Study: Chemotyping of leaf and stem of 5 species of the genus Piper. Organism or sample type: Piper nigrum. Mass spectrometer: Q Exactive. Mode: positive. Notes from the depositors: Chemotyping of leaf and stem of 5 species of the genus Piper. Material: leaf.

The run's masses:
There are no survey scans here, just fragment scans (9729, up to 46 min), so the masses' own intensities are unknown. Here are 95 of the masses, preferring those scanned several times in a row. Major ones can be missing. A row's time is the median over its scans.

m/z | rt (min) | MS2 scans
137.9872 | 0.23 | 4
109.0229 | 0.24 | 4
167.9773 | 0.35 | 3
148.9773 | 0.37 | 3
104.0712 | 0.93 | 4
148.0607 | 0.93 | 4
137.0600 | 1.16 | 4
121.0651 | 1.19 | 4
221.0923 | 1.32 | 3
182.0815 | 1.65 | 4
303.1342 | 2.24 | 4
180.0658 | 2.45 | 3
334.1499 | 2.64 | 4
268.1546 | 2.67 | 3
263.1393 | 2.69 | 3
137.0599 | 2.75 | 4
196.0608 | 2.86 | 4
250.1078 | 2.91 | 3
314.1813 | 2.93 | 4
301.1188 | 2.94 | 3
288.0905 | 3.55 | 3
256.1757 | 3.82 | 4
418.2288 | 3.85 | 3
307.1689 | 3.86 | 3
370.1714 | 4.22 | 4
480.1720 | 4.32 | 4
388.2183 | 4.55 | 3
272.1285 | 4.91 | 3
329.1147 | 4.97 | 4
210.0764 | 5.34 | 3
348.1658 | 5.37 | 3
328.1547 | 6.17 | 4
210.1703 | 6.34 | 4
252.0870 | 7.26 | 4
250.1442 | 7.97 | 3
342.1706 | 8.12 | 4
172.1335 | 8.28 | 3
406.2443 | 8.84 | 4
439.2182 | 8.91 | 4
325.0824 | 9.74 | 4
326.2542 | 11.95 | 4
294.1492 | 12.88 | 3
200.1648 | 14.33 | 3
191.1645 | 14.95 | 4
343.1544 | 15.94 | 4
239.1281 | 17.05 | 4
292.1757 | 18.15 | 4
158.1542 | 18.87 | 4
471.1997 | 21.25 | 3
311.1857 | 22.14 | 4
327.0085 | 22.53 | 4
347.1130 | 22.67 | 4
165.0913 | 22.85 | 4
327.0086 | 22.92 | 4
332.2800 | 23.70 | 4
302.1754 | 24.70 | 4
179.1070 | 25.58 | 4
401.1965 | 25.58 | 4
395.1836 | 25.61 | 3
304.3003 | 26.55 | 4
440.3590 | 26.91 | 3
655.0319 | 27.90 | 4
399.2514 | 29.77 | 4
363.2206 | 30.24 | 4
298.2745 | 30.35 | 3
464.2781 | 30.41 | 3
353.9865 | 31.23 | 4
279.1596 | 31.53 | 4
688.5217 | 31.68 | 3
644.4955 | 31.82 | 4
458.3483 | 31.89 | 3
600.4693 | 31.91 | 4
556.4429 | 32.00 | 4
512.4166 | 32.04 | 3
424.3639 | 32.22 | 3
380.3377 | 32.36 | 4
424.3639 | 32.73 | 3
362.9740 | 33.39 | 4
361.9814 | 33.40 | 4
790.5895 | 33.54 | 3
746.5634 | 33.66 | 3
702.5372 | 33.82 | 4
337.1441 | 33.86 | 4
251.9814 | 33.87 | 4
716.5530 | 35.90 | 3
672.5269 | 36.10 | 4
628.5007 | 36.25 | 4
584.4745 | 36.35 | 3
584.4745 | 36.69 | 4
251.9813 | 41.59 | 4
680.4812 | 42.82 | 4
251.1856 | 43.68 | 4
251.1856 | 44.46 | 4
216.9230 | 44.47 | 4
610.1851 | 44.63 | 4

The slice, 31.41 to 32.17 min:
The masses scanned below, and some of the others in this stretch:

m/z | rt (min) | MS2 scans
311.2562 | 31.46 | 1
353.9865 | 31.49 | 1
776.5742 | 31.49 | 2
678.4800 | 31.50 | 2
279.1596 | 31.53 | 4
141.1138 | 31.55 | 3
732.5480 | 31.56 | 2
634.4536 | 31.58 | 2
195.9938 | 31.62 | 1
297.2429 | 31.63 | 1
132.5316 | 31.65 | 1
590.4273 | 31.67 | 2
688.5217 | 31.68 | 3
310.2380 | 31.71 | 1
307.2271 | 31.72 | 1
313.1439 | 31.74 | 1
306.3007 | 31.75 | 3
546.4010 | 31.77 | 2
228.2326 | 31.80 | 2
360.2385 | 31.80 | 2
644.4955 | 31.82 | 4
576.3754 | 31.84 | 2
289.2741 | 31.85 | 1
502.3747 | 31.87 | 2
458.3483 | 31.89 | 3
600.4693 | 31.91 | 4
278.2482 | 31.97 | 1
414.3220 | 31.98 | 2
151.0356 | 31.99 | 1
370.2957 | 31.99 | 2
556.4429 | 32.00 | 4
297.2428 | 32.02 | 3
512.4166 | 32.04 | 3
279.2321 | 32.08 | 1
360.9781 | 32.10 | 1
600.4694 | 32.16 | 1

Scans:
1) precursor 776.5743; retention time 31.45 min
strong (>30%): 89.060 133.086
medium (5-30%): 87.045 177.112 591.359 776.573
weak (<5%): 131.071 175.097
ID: Best ion formula, uncertain: C38H82NO14+. (p = 0.50). Likely class: Organooxygen compounds.
Peak formulas, by exact mass: 87.045: C4H7O2+; 89.060: C4H9O2+; 131.071: C6H11O3+; 133.086: C6H13O3+; 175.097: C8H15O4+; 177.112: C8H17O4+; 591.359: C26H55O14+; 776.573: precursor
Chance of each structure for C38H78O14 [M+NH4]+: CCCCCCCCCCCCOCCOCCOCCOCCOCCOCCOCCOCCOCCOCCOCCOCCOCCO, p=0.42; something else, p=0.58

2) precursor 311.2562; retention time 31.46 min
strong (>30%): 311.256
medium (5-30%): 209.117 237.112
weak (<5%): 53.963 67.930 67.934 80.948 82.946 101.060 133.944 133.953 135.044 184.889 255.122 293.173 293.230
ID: Ion formula C17H36NaO3+; adduct and structure open. This ion alone may not settle the call.

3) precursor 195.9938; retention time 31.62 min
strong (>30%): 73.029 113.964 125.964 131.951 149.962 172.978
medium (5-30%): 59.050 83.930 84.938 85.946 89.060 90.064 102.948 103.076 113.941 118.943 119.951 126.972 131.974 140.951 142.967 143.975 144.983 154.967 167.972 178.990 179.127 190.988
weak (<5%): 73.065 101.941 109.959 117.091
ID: Reads as inorganic or metal-containing ion. (p = 0.80)

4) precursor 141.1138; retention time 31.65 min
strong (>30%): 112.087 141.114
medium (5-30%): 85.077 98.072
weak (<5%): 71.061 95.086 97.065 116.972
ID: Likely Methenamine, C1N2CN3CN1CN(C2)C3 (C6H12N4, [M+H]+). (p = 0.73). Likely class: Diazinanes.
Peak formulas, by exact mass: 71.061: C3H7N2+ loss of C3H6N2; 85.077: C4H9N2+ loss of C2H4N2; 98.072: C4H8N3+ loss of C2H5N; 112.087: C5H10N3+ loss of CH3N; 141.114: precursor
Chance of each structure for C6H12N4 [M+H]+: Methenamine, C1N2CN3CN1CN(C2)C3, p=0.73; something else, p=0.27

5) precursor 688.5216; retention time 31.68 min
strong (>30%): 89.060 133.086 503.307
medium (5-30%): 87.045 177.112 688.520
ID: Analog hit: Polidocanol | CCCCCCCCCCCCOCCOCCOCCOCCOCCOCCOCCOCCOCCO | [M+NH4]+ | delta +88.0524 | +C4H8O2. Ion C34H74NO12+, neutral C34H70O12. The link is tentative.
Peak formulas, by exact mass: 87.045: C4H7O2+; 89.060: C4H9O2+; 133.086: C6H13O3+; 177.112: C8H17O4+; 503.307: C22H47O12+; 688.520: precursor

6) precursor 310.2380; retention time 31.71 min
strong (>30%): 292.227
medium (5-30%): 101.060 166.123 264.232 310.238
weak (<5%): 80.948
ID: Ion C18H32NO3+, likely [M+H]+ of C18H31NO3; structure open. (p = 0.72).
Peak formulas, by exact mass: 101.060: C5H9O2+; 166.123: C10H16NO+; 264.232: C17H30NO+ loss of CH2O2; 292.227: C18H30NO2+ loss of H2O; 310.238: precursor

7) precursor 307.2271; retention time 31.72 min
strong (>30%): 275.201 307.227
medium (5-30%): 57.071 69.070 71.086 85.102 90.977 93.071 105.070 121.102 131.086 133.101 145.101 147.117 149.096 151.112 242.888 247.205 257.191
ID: Ion formula C19H31O3+; adduct and structure open. (p = 1.00).
Peak formulas, by exact mass: 57.071: C4H9+; 69.070: C5H9+; 71.086: C5H11+; 85.102: C6H13+; 93.071: C7H9+; 105.070: C8H9+; 121.102: C9H13+; 131.086: C10H11+; 133.101: C10H13+; 145.101: C11H13+; 147.117: C11H15+; 149.096: C10H13O+; 151.112: C10H15O+; 247.205: C17H27O+ loss of C2H4O2; 257.191: C18H25O+; 275.201: C18H27O2+ loss of CH4O; 307.227: precursor
Chance of each structure for C19H30O3 [M+H]+: CCC=CCC1=C(CCCCCCCC(=O)OC)CCC1=O (in silico), p=0.07; CCCC=CC1=C(CCCCCCCC(=O)OC)C(=O)CC1, p=0.04; something else, p=0.89

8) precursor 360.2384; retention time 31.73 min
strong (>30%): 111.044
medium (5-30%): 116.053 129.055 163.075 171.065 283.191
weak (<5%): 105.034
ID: Best ion formula, uncertain: C18H34NO6+. (p = 0.71).
Peak formulas, by exact mass: 105.034: C7H5O+; 111.044: C6H7O2+; 129.055: C6H9O3+; 163.075: C10H11O2+; 171.065: C8H11O4+; 283.191: C16H27O4+ loss of C2H7NO2

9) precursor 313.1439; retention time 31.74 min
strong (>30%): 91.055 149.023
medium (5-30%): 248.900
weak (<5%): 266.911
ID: Benzyl butyl phthalate, CCCCOC(=O)c1ccccc1C(=O)OCc1ccccc1 or a close isomer (C19H20O4, [M+H]+). (p = 0.94). Likely class: Benzene and substituted derivatives.
Peak formulas, by exact mass: 91.055: C7H7+; 149.023: C8H5O3+
Chance of each structure for C19H20O4 [M+H]+: Benzyl butyl phthalate, CCCCOC(=O)c1ccccc1C(=O)OCc1ccccc1, p=0.45; something else, p=0.55

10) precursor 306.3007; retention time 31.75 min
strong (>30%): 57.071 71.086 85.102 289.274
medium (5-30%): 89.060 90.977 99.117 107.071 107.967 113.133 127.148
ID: Ion C17H40NO3+, likely [M+NH4]+ of C17H36O3; structure open. (p = 0.94).
Peak formulas, by exact mass: 57.071: C4H9+; 71.086: C5H11+; 85.102: C6H13+; 99.117: C7H15+; 107.071: C4H11O3+; 113.133: C8H17+; 127.148: C9H19+; 289.274: C17H37O3+ loss of NH3
Chance of each structure for C17H36O3 [M+NH4]+: 2-(2-tridecoxyethoxy)ethanol, CCCCCCCCCCCCCOCCOCCO, p=0.16; something else, p=0.84

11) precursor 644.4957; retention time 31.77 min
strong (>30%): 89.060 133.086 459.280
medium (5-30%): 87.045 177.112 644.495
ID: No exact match. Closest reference: Polidocanol, CCCCCCCCCCCCOCCOCCOCCOCCOCCOCCOCCOCCOCCO ([M+NH4]+ 600.4681), shifted by +44.0262 (+C2H4O). Ion C32H70NO11+, neutral C32H66O11. The link is tentative.
Peak formulas, by exact mass: 87.045: C4H7O2+; 89.060: C4H9O2+; 133.086: C6H13O3+; 177.112: C8H17O4+; 459.280: C20H43O11+; 644.495: precursor

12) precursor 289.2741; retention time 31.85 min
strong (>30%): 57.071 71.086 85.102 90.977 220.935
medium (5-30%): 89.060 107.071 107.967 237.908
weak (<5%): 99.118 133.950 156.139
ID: Ion C17H37O3+, likely [M+H]+ of C17H36O3; structure open. (p = 0.96). Likely class: Organooxygen compounds.
Peak formulas, by exact mass: 57.071: C4H9+; 71.086: C5H11+; 85.102: C6H13+; 99.118: C7H15+; 107.071: C4H11O3+

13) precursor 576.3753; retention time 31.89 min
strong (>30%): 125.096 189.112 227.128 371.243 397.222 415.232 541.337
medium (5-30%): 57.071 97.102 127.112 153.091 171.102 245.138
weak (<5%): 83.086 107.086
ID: Best ion formula, uncertain: C29H54NO10+.
Peak formulas, by exact mass: 57.071: C4H9+; 83.086: C6H11+; 97.102: C7H13+; 107.086: C8H11+; 125.096: C8H13O+; 127.112: C8H15O+; 153.091: C9H13O2+; 171.102: C9H15O3+; 189.112: C9H17O4+; 227.128: C12H19O4+; 245.138: C12H21O5+; 371.243: C20H35O6+; 415.232: C21H35O8+; 541.337: C29H49O9+ loss of H2O + NH3

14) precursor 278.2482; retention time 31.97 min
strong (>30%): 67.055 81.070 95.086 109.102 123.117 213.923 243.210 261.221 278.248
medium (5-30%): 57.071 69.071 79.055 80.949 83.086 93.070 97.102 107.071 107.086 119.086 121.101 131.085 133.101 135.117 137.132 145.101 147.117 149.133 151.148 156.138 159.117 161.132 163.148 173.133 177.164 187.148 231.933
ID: Probably FA 18:3 amide, C18H31NO, as [M+H]+. (p = 0.77).
Peak formulas, by exact mass: 57.071: C4H9+; 67.055: C5H7+; 69.071: C5H9+; 79.055: C6H7+; 81.070: C6H9+; 83.086: C6H11+; 93.070: C7H9+; 95.086: C7H11+; 97.102: C7H13+; 107.086: C8H11+; 109.102: C8H13+; 119.086: C9H11+; 121.101: C9H13+; 123.117: C9H15+; 131.085: C10H11+; 133.101: C10H13+; 135.117: C10H15+; 137.132: C10H17+; 145.101: C11H13+; 147.117: C11H15+; 149.133: C11H17+; 151.148: C11H19+; 156.138: C9H18NO+; 161.132: C12H17+; 163.148: C12H19+; 177.164: C13H21+; 243.210: C18H27+ loss of H2O + NH3; 261.221: C18H29O+ loss of NH3; 278.248: precursor

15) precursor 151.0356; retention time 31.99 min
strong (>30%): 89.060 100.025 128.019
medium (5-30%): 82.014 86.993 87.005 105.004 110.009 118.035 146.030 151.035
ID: Reads as magnesium adduct ion (MgC5H7N2O2+). (p = 0.60)

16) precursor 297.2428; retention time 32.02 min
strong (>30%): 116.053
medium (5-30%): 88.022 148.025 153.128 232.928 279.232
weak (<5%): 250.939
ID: Ion formula C18H33O3+; adduct and structure open. This ion alone may not settle the call. Some main peaks are unassigned, so the spectrum may be mixed.

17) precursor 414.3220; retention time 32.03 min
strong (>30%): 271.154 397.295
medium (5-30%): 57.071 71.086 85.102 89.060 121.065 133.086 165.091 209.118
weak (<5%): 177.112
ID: Ion formula C23H44NO5+; adduct and structure open. (p = 1.00).
Peak formulas, by exact mass: 57.071: C4H9+; 71.086: C5H11+; 85.102: C6H13+; 121.065: C8H9O+; 165.091: C10H13O2+; 209.118: C12H17O3+; 271.154: C14H23O5+; 397.295: C23H41O5+ loss of NH3

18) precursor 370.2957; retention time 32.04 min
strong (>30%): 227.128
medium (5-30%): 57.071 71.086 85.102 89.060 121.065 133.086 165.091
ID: Ion C21H40NO4+, likely [M+NH4]+ of C21H36O4; structure open. (p = 0.97). Likely class: Phenol ethers.
Peak formulas, by exact mass: 57.071: C4H9+; 71.086: C5H11+; 85.102: C6H13+; 121.065: C8H9O+; 165.091: C10H13O2+; 227.128: C12H19O4+
Chance of each structure for C21H36O4 [M+NH4]+: CCCCCCC(C)(C)c1ccc(OCCOCCOCCO)cc1, p=0.29; something else, p=0.71

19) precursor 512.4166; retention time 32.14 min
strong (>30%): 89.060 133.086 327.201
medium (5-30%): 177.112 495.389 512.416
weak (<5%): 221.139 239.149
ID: Ion C26H58NO8+, likely [M+NH4]+ of C26H54O8; structure open. (p = 0.96). Likely class: Organooxygen compounds.
Peak formulas, by exact mass: 89.060: C4H9O2+; 133.086: C6H13O3+; 177.112: C8H17O4+; 221.139: C10H21O5+; 239.149: C10H23O6+; 327.201: C14H31O8+; 495.389: C26H55O8+ loss of NH3; 512.416: precursor

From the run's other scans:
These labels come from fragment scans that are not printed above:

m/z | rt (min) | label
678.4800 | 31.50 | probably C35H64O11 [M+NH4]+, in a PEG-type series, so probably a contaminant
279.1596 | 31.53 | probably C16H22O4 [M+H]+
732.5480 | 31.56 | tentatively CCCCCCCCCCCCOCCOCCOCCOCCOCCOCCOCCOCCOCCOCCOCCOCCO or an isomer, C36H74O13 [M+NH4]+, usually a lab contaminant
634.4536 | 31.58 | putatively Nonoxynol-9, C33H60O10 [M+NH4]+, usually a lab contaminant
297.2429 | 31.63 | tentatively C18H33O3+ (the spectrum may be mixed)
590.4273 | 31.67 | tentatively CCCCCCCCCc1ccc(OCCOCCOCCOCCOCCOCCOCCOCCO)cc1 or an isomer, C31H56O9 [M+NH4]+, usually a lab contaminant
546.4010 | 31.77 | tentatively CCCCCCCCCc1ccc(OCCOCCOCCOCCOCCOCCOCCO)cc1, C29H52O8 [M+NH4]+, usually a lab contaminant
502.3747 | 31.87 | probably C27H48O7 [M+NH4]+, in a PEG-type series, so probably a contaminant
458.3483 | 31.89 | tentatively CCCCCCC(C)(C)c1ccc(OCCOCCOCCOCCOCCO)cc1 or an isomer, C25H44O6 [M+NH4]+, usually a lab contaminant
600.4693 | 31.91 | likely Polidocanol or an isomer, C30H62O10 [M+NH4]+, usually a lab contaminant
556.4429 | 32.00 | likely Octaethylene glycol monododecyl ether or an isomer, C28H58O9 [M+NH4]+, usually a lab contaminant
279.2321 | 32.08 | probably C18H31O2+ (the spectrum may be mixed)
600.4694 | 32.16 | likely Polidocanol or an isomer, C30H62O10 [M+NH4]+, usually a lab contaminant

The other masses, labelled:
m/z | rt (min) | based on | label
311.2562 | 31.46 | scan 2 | probably C17H36NaO3+
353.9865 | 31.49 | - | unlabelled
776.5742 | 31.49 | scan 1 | tentatively C38H82NO14+, in a PEG-type series, so probably a contaminant
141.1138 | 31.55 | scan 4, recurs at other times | likely Methenamine, C6H12N4 [M+H]+, usually a lab contaminant (perhaps background, or a peak's tail)
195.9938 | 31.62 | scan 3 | probably an inorganic or metal-containing ion
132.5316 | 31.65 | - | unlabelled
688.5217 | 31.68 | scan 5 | probably C34H70O12 [M+NH4]+, in a PEG-type series, so probably a contaminant
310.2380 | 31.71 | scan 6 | probably C18H31NO3 [M+H]+
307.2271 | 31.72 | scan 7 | C19H31O3+
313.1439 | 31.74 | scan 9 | Benzyl butyl phthalate or an isomer, C19H20O4 [M+H]+, usually a lab contaminant
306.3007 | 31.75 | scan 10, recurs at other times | probably C17H36O3 [M+NH4]+ (perhaps background, or a peak's tail)
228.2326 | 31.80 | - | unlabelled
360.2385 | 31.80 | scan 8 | tentatively C18H34NO6+
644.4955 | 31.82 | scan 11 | probably C32H66O11 [M+NH4]+, in a PEG-type series, so probably a contaminant
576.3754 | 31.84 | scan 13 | tentatively C29H54NO10+
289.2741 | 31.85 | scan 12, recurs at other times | probably C17H36O3 [M+H]+ (perhaps background, or a peak's tail)
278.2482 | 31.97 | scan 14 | likely FA 18:3 amide, C18H31NO [M+H]+
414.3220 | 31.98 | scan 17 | C23H44NO5+, in a PEG-type series, so probably a contaminant
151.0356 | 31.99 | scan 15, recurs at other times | probably a magnesium adduct ion (perhaps background, or a peak's tail)
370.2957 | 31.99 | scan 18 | probably C21H36O4 [M+NH4]+, in a PEG-type series, so probably a contaminant
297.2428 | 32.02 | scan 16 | probably C18H33O3+ (the spectrum may be mixed)
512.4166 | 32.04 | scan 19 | probably C26H54O8 [M+NH4]+, in a PEG-type series, so probably a contaminant
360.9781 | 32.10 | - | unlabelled